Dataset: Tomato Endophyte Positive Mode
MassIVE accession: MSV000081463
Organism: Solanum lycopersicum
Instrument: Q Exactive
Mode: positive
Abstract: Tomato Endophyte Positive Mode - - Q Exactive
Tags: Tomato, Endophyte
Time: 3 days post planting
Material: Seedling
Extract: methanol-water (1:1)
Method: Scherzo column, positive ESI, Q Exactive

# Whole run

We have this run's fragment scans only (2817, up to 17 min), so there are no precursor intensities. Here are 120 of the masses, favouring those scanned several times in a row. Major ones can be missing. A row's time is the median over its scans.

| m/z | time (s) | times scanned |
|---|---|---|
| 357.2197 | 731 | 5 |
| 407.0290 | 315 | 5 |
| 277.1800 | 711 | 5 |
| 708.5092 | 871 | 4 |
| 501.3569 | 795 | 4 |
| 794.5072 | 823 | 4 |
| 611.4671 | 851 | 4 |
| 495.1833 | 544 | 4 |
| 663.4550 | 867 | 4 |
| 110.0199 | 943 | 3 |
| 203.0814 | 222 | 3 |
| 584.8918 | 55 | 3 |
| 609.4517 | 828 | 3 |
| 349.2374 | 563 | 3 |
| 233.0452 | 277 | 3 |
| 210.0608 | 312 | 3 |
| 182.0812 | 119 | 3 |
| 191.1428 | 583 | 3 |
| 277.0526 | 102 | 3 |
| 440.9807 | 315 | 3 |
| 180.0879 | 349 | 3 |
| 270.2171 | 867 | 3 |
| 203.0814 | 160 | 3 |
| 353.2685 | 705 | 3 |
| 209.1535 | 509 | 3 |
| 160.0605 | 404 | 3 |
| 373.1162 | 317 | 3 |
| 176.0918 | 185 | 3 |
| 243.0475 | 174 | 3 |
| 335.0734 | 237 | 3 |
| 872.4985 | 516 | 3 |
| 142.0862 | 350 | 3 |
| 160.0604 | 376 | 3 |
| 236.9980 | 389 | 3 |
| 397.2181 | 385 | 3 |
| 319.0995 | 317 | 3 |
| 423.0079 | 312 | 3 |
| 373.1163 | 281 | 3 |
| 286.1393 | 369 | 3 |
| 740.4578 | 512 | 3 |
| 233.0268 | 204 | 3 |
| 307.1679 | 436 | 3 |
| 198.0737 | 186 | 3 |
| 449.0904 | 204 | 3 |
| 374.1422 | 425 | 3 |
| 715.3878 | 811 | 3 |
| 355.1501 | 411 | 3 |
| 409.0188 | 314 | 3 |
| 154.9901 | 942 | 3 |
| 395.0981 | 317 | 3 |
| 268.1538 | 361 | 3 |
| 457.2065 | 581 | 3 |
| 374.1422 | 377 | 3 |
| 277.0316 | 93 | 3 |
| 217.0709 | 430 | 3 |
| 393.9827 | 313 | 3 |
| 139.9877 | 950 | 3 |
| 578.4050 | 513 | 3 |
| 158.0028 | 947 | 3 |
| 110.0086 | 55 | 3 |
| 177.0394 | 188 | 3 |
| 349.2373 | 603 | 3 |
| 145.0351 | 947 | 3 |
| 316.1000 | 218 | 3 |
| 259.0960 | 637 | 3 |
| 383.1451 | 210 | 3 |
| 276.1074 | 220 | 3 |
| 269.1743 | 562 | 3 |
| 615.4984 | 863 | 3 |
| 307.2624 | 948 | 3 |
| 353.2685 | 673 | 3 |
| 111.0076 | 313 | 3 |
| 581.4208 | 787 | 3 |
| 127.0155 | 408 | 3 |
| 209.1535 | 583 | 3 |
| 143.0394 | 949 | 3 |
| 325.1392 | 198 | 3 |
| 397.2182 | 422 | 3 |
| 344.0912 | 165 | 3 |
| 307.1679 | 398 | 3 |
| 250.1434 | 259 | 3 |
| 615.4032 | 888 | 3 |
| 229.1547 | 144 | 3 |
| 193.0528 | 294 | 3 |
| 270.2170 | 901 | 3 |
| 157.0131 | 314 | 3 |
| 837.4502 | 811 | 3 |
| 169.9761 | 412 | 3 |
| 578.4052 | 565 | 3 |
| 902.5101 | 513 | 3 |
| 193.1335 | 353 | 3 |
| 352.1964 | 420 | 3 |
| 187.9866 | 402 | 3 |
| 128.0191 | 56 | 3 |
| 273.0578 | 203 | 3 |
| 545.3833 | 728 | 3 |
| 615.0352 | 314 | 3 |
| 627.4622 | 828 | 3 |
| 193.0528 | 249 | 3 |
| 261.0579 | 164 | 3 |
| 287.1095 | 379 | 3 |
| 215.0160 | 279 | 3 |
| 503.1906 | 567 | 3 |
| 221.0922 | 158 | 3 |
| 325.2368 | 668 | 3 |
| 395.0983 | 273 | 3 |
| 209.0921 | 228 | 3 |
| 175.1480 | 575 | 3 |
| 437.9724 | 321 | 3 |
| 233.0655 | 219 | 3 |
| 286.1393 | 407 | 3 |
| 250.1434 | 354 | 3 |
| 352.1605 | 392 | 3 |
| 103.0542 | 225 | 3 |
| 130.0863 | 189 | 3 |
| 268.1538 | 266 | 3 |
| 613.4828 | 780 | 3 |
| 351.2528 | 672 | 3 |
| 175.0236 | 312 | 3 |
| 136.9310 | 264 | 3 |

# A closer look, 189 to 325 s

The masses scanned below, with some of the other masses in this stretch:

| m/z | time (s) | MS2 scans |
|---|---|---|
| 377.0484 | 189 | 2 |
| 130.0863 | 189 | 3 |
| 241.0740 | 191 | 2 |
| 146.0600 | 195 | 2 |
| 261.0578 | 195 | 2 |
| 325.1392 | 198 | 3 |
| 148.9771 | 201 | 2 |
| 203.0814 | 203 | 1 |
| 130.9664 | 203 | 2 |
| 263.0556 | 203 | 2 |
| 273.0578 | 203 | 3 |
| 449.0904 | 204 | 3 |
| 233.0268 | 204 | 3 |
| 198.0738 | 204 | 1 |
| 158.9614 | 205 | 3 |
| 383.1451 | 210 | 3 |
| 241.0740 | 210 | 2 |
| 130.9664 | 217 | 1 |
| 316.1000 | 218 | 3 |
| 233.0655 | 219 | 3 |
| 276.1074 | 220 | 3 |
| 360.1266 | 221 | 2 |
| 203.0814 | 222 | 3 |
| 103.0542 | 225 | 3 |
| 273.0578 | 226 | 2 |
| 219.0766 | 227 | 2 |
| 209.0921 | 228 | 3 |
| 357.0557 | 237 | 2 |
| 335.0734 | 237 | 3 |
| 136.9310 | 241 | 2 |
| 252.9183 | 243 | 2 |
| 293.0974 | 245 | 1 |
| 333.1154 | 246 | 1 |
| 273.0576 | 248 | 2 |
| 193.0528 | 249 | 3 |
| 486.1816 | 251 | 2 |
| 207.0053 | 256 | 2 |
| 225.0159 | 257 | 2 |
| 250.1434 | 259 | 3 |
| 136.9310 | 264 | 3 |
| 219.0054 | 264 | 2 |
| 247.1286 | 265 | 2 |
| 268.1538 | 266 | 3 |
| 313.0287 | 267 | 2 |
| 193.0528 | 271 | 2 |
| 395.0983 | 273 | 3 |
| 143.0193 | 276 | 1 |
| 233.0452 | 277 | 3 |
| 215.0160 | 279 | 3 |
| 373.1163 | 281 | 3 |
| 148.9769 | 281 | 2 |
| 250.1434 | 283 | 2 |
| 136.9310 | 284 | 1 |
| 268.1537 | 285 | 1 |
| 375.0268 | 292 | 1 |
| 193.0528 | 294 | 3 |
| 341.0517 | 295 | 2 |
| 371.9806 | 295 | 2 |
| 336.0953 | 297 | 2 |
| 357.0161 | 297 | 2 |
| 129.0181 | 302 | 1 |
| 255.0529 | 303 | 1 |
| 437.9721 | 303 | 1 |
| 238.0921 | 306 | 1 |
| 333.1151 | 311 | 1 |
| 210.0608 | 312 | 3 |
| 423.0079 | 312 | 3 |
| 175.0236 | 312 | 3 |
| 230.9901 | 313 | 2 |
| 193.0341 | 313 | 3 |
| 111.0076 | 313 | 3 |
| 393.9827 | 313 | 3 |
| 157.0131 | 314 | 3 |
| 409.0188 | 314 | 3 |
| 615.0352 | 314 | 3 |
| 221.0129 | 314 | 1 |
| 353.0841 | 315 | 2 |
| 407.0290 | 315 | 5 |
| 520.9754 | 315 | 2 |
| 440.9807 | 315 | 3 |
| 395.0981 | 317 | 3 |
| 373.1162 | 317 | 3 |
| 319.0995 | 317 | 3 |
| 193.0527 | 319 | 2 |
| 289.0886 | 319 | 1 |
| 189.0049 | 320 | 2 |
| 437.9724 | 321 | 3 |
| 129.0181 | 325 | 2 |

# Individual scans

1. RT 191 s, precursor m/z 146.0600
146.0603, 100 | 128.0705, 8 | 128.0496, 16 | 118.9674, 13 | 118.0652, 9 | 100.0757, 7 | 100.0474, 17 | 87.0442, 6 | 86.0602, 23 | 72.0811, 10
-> Ion formula probably C9H8NO+.

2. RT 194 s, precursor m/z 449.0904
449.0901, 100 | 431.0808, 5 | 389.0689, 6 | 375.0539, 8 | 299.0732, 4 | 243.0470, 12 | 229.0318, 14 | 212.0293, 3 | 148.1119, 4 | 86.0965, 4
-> Neutral losses: H2O to 431.0808, C2H4O2 to 389.0689. Fragments with one fitting formula: 148.1119 C10H14N+, 86.0965 C5H12N+. Possible markers: 86.0965 (leucine or isoleucine immonium). Formula candidates: C22H17N4O5S+, score 0.15. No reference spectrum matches.

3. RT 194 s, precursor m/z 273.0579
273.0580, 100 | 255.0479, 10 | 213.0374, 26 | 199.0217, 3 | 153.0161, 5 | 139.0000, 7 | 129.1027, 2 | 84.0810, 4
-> Neutral losses: H2O to 255.0479, C2H4O2 to 213.0374. No confident formula. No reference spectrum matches.

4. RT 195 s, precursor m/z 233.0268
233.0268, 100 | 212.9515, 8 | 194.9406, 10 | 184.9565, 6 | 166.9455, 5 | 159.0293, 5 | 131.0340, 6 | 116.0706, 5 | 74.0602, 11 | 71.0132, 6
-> Fragments with one fitting formula: 131.0340 C5H7O4+, 71.0132 C3H3O2+. No confident formula. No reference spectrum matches.

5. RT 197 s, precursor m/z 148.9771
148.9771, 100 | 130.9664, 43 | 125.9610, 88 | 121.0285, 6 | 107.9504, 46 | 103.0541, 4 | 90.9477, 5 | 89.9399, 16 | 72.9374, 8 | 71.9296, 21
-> Probably not a sample metabolite as such: iron adduct ion, FeC2H7NO3+. Confidence 0.97.

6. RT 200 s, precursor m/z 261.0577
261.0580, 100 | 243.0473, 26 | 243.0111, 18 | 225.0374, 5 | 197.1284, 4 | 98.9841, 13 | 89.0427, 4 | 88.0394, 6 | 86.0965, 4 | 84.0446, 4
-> Neutral losses: H2O to 243.0473, 2 H2O to 225.0374. Fragments with one fitting formula: 88.0394 C3H6NO2+, 84.0446 C4H6NO+. Possible markers: 84.0446 (glutamate or glutamine fragment). No confident formula. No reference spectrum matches.

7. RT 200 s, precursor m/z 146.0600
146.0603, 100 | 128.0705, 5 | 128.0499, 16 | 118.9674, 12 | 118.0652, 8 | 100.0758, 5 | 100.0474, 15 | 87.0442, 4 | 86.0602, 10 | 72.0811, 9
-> Ion formula probably C9H8NO+.

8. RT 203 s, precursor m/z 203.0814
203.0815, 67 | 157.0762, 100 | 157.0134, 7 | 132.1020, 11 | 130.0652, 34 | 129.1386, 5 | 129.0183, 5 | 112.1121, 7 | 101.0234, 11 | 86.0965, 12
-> Ion formula probably C11H11N2O2+. May be an in-source fragment. Confidence 0.79.
Peak assignments:
- 130.0652: C9H8N+
- 157.0762: C10H9N2+
- 203.0815: precursor

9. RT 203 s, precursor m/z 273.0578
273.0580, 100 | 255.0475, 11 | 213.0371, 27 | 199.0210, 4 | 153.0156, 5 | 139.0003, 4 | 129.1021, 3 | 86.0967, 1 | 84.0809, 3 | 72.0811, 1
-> Neutral losses: H2O to 255.0475, C2H4O2 to 213.0371. No confident formula. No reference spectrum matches.

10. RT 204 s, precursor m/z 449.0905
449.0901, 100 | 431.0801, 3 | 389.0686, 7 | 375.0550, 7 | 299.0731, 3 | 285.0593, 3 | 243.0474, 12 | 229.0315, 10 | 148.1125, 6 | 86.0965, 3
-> Neutral losses: H2O to 431.0801, C2H4O2 to 389.0686. Fragments with one fitting formula: 148.1125 C10H14N+, 86.0965 C5H12N+. Possible markers: 86.0965 (leucine or isoleucine immonium). No confident formula. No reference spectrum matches.

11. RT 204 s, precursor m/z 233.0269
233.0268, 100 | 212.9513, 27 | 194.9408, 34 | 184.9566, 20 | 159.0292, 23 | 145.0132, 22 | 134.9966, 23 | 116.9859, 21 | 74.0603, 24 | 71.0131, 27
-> Fragments with one fitting formula: 71.0131 C3H3O2+. No confident formula. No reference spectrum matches.

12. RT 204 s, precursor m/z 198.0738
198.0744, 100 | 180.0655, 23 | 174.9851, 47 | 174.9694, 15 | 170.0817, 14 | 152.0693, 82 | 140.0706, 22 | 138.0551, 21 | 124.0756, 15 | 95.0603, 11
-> Ion formula probably C7H13NNaO4+. A better scan would help confirm this.

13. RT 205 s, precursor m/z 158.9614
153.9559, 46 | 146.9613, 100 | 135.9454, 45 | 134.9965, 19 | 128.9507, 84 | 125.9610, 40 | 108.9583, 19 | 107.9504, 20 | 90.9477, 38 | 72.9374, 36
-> Likely salt cluster ion. Confidence 0.80.

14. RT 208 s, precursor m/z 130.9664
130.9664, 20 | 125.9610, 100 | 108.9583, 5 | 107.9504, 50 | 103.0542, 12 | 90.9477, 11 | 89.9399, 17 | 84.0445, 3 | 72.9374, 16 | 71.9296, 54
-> Likely inorganic or metal-containing ion. Confidence 0.80.

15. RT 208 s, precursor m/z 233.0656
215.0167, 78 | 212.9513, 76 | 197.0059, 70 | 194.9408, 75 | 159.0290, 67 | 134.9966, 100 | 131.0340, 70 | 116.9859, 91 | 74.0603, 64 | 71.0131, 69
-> Neutral losses: C6H10O5 to 71.0131. Fragments with one fitting formula: 159.0290 C6H7O5+, 131.0340 C5H7O4+, 74.0603 C3H8NO+, 71.0131 C3H3O2+. No confident formula. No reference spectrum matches.

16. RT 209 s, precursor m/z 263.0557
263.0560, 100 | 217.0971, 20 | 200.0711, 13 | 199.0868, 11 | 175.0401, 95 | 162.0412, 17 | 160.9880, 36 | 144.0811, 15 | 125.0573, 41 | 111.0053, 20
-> Ion formula probably C8H16NaO6S+. Confidence 0.70.
Peak assignments:
- 111.0053: C3H4NaO3+
- 125.0573: C5H10NaO2+
- 160.9880: C3H6NaO4S+
- 175.0401: C5H12NaO3S+
- 263.0560: precursor

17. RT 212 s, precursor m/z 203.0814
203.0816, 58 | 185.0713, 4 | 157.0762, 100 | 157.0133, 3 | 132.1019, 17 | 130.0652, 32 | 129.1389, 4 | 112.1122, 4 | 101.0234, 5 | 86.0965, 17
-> Ion formula probably C11H11N2O2+. May be an in-source fragment. Confidence 0.62.
Peak assignments:
- 130.0652: C9H8N+
- 157.0762: C10H9N2+
- 203.0816: precursor

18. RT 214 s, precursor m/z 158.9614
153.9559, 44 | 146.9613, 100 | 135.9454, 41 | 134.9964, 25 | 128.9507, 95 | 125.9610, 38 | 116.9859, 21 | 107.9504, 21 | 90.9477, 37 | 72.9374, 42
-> Likely salt cluster ion. Confidence 0.80.

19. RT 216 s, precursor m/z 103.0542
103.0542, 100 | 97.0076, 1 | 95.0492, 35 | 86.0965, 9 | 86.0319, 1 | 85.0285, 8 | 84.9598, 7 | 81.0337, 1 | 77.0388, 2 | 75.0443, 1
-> Fragments with one fitting formula: 77.0388 C6H5+. No confident formula. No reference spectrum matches.

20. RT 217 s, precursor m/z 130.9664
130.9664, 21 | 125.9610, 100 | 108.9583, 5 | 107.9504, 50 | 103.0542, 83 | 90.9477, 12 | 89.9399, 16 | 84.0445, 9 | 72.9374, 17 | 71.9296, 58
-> Probably not a sample metabolite as such: iron adduct ion, FeC2H5NO2+. Confidence 0.97.

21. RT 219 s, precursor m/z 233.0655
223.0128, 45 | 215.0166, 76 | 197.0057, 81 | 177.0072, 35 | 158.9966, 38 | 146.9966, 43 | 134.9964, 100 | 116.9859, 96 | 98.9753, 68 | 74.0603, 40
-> Ion formula C9H13O7+; adduct and structure open. A better scan would help confirm this. Some main peaks are unassigned, so the spectrum may be mixed.

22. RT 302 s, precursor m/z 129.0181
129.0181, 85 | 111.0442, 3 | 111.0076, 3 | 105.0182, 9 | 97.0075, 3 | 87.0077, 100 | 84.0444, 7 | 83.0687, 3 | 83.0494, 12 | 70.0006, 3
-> Ion formula probably C5H5O4+. Confidence 0.79.
Peak assignments:
- 87.0077: C3H3O3+
- 129.0181: precursor
Chance of each structure:
- 2-methylidene-1,3-dioxane-4,6-dione, C=C1OC(=O)CC(=O)O1 as [M+H]+ 5%
- Acetonedicarboxylic acid, O=C(O)CC(=O)CC(=O)O as [M+H-H2O]+ 5%
- 3-acetyloxy-3-oxopropanoic acid, CC(=O)OC(=O)CC(=O)O as [M+H-H2O]+ 4%
- 1,4-dioxepine-5,7-dione, O=C1CC(=O)OC=CO1 as [M+H]+ 3%
- not listed 83%

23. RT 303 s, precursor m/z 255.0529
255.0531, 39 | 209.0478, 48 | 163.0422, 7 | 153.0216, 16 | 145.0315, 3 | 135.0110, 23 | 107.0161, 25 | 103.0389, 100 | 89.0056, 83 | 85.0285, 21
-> Neutral losses: CH2O2 to 209.0478. Formula candidates: C8H15O7S+, score 0.62. Assuming C8H15O7S+: assigned product ions: 209.0478 C7H13O5S+, 163.0422 C6H11O3S+, 153.0216 C4H9O4S+, 135.0110 C4H7O3S+, 107.0161 C3H7O2S+, 103.0389 C4H7O3+, 89.0056 C3H5OS+, 85.0285 C4H5O2+. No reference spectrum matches.

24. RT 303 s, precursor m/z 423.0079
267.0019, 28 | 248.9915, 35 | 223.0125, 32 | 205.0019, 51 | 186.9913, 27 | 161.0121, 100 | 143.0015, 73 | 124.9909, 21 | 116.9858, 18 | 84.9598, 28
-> Likely metal adduct ion. Confidence 0.62.

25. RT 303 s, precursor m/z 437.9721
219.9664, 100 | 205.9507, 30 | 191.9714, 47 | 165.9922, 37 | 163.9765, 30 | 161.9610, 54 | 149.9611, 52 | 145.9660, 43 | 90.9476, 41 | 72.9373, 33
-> Likely inorganic or metal-containing ion. Confidence 0.80.

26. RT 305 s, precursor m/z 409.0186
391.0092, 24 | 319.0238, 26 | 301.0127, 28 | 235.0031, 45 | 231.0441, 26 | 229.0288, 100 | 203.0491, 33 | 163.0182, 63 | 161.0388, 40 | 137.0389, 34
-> Likely metal adduct ion. Confidence 0.76.

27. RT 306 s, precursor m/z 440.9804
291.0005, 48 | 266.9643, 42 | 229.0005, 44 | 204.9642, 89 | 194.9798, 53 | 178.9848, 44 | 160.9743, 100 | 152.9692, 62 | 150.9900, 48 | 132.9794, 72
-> Likely inorganic or metal-containing ion. Confidence 0.80.

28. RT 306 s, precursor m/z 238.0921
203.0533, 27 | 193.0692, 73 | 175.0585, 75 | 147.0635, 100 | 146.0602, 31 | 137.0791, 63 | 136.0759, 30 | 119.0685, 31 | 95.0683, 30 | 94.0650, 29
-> No confident formula. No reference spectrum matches.

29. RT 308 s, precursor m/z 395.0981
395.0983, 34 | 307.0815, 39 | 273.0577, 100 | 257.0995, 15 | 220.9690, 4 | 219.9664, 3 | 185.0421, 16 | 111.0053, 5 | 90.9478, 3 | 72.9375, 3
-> C13H24NaO10S+; most likely C13H24O10S as [M+Na]+. No structure assigned. Confidence 0.71.
Peak assignments:
- 111.0053: C3H4NaO3+
- 257.0995: C10H18NaO6+
- 273.0577: C9H14NaO8+
- 307.0815: C10H20NaO7S+
- 395.0983: precursor

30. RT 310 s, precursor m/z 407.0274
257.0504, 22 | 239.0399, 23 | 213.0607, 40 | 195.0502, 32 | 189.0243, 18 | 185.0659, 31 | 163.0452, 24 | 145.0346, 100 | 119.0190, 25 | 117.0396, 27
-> No confident formula. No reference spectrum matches.

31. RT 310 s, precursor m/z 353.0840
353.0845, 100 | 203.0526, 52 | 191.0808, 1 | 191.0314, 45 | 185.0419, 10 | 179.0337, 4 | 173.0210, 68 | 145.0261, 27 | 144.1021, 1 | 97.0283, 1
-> C14H18NaO9+; most likely C14H18O9 as [M+Na]+. No structure assigned. Confidence 0.81. Class: Organooxygen compounds.
Peak assignments:
- 145.0261: C7H6NaO2+
- 173.0210: C8H6NaO3+
- 179.0337: C9H7O4+
- 185.0419: C6H10NaO5+
- 191.0314: C8H8NaO4+
- 203.0526: C6H12NaO6+
- 353.0845: precursor
Chance of each structure for C14H18O9 [M+Na]+:
- O=C(O)C(OC1OC(CO)C(O)C(O)C1O)c1ccc(O)cc1 (in silico) 16%
- not listed 84%

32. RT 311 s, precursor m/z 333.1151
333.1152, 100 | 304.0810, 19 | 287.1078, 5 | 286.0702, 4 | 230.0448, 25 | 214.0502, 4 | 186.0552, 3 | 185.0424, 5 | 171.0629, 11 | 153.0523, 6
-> Ion formula C12H22NaO9+; adduct and structure open. A better scan would help confirm this.

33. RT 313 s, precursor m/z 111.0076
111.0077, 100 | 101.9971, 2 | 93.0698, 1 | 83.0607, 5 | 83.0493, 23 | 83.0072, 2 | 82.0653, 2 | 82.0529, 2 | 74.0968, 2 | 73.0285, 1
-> Ion formula C5H3O3+; adduct and structure open. May be an in-source fragment.

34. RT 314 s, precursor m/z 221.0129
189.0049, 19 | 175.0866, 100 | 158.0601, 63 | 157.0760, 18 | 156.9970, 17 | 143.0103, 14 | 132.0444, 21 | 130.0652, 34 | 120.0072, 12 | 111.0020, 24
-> Neutral losses: CH2O2 + H2O to 156.9970. No confident formula. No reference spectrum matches.

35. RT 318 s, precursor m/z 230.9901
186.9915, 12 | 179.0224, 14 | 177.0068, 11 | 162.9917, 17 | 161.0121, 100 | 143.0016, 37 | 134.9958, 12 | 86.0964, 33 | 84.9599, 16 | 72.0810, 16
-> No confident formula. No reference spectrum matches.

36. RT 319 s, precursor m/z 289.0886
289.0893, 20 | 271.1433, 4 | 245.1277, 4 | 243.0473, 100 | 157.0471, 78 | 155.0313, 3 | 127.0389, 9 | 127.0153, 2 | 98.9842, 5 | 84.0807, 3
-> C10H18NaO8+; most likely C10H18O8 as [M+Na]+. No structure assigned. Confidence 0.77.
Peak assignments:
- 127.0389: C6H7O3+
- 157.0471: C5H10NaO4+
- 243.0473: C8H12NaO7+
- 289.0893: precursor

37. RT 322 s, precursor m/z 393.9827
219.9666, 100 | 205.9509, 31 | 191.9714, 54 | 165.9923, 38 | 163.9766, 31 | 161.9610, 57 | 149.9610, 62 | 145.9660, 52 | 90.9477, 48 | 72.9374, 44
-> Likely inorganic or metal-containing ion. Confidence 0.80.

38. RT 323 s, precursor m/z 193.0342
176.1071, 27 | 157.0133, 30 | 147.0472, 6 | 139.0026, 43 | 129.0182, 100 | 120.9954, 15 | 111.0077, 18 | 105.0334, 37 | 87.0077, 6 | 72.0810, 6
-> Likely Citric acid, O=C(O)CC(O)(CC(=O)O)C(=O)O (C6H8O7, [M+H]+). Confidence 0.85.
Peak assignments:
- 87.0077: C3H3O3+
- 111.0077: C5H3O3+
- 129.0182: C5H5O4+
- 157.0133: C6H5O5+
Chance of each structure for C6H8O7 [M+H]+:
- Citric acid, O=C(O)CC(O)(CC(=O)O)C(=O)O 85%
- not listed 15%

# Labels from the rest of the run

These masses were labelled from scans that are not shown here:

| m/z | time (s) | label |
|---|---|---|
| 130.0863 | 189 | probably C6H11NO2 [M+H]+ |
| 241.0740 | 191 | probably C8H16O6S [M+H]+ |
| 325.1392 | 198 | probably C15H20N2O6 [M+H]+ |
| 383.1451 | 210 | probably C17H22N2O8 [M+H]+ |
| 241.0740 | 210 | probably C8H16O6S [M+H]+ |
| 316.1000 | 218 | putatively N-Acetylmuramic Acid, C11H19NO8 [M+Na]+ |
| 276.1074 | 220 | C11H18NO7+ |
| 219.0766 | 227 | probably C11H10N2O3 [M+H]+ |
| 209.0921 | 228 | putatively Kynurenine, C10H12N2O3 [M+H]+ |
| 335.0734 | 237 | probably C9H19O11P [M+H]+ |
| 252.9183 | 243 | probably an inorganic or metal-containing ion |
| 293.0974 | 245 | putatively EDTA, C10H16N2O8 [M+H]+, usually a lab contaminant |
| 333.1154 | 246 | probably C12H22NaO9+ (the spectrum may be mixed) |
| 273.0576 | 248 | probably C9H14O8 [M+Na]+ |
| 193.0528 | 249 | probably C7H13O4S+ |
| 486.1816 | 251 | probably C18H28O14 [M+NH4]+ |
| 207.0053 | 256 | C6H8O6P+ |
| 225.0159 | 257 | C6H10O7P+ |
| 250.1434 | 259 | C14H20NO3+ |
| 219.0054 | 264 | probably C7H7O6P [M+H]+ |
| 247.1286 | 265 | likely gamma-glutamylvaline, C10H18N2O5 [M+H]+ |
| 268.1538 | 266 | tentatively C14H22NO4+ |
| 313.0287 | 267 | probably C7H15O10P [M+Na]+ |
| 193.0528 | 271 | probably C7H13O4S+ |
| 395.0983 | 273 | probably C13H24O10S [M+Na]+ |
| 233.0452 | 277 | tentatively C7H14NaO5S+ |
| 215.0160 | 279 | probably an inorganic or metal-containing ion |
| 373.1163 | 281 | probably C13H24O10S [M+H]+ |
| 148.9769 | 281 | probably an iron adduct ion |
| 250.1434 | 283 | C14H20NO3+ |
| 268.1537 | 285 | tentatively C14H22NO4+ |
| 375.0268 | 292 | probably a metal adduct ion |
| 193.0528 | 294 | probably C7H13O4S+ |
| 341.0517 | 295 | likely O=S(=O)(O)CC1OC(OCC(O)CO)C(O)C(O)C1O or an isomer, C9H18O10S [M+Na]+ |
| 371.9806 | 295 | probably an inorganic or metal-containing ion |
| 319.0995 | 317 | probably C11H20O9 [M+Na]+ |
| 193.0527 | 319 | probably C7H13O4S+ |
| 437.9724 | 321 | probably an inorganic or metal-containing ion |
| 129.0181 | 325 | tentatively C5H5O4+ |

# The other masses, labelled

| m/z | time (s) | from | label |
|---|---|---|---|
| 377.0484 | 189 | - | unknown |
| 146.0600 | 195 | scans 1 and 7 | tentatively C9H8NO+ |
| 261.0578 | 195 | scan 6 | unknown |
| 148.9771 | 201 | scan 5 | probably an iron adduct ion |
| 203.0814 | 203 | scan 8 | tentatively C11H11N2O2+ |
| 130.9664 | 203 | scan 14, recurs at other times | probably an inorganic or metal-containing ion (perhaps background, or a peak's tail) |
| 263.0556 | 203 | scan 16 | tentatively C8H16NaO6S+ |
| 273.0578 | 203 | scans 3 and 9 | unknown |
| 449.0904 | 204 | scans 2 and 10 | unknown |
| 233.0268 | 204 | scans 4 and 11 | unknown |
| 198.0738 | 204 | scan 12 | tentatively C7H13NNaO4+ |
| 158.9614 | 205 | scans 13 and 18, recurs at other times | probably a salt cluster ion (perhaps background, or a peak's tail) |
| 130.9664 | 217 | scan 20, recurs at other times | probably an iron adduct ion (perhaps background, or a peak's tail) |
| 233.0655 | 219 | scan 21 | probably C9H13O7+ (the spectrum may be mixed) |
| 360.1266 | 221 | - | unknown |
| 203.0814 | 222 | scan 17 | tentatively C11H11N2O2+ |
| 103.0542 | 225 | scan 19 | unknown |
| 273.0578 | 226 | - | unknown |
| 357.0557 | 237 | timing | probably [M+Na]+ of the molecule that gives 335.0734 (C9H19O11P) |
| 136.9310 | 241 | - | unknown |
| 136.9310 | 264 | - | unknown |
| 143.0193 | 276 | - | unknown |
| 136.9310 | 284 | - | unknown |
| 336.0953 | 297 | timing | probably [M+NH4]+ of the molecule that gives 341.0517 (likely O=S(=O)(O)CC1OC(OCC(O)CO)C(O)C(O)C1O or an isomer) |
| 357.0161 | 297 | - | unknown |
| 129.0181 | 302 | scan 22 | tentatively C5H5O4+ |
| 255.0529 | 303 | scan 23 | unknown |
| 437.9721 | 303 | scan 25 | probably an inorganic or metal-containing ion |
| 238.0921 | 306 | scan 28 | unknown |
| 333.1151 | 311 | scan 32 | probably C12H22NaO9+ |
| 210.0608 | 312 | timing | probably [M+NH4]+ of the molecule that gives 193.0341 (likely Citric acid) |
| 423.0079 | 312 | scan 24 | probably a metal adduct ion |
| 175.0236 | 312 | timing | probably [M+H-H2O]+ of the molecule that gives 193.0341 (likely Citric acid) |
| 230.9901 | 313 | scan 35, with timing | probably [M+K]+ of the molecule that gives 193.0341 (likely Citric acid) |
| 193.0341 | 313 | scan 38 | likely Citric acid, C6H8O7 [M+H]+ |
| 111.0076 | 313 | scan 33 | probably C5H3O3+ |
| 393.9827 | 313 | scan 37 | probably an inorganic or metal-containing ion |
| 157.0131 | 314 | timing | probably [M+H-2H2O]+ of the molecule that gives 193.0341 (likely Citric acid) |
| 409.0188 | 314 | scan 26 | probably a metal adduct ion |
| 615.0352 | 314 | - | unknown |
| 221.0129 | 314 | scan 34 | unknown |
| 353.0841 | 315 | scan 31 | probably C14H18O9 [M+Na]+ |
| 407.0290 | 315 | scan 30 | unknown |
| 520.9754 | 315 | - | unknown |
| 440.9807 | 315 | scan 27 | probably an inorganic or metal-containing ion |
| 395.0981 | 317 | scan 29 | probably C13H24O10S [M+Na]+ |
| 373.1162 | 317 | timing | probably [M+H]+ of the molecule that gives 395.0981 (C13H24O10S) |
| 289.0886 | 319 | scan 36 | probably C10H18O8 [M+Na]+ |
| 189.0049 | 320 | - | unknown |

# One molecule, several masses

- At 237 s, 2 masses probably come from one molecule, C9H19O11P: 335.0734 [M+H]+ and 357.0557 [M+Na]+.
- At 295 s, 2 masses probably come from one molecule, likely O=S(=O)(O)CC1OC(OCC(O)CO)C(O)C(O)C1O or an isomer (C9H18O10S): 341.0517 [M+Na]+ and 336.0953 [M+NH4]+.
- At 313 s, 5 masses probably come from one molecule, likely Citric acid (C6H8O7): 193.0341 [M+H]+, 210.0608 [M+NH4]+, 230.9901 [M+K]+, 175.0236 [M+H-H2O]+ and 157.0131 [M+H-2H2O]+.
- At 317 s, 2 masses probably come from one molecule, C13H24O10S: 395.0981 [M+Na]+ and 373.1162 [M+H]+.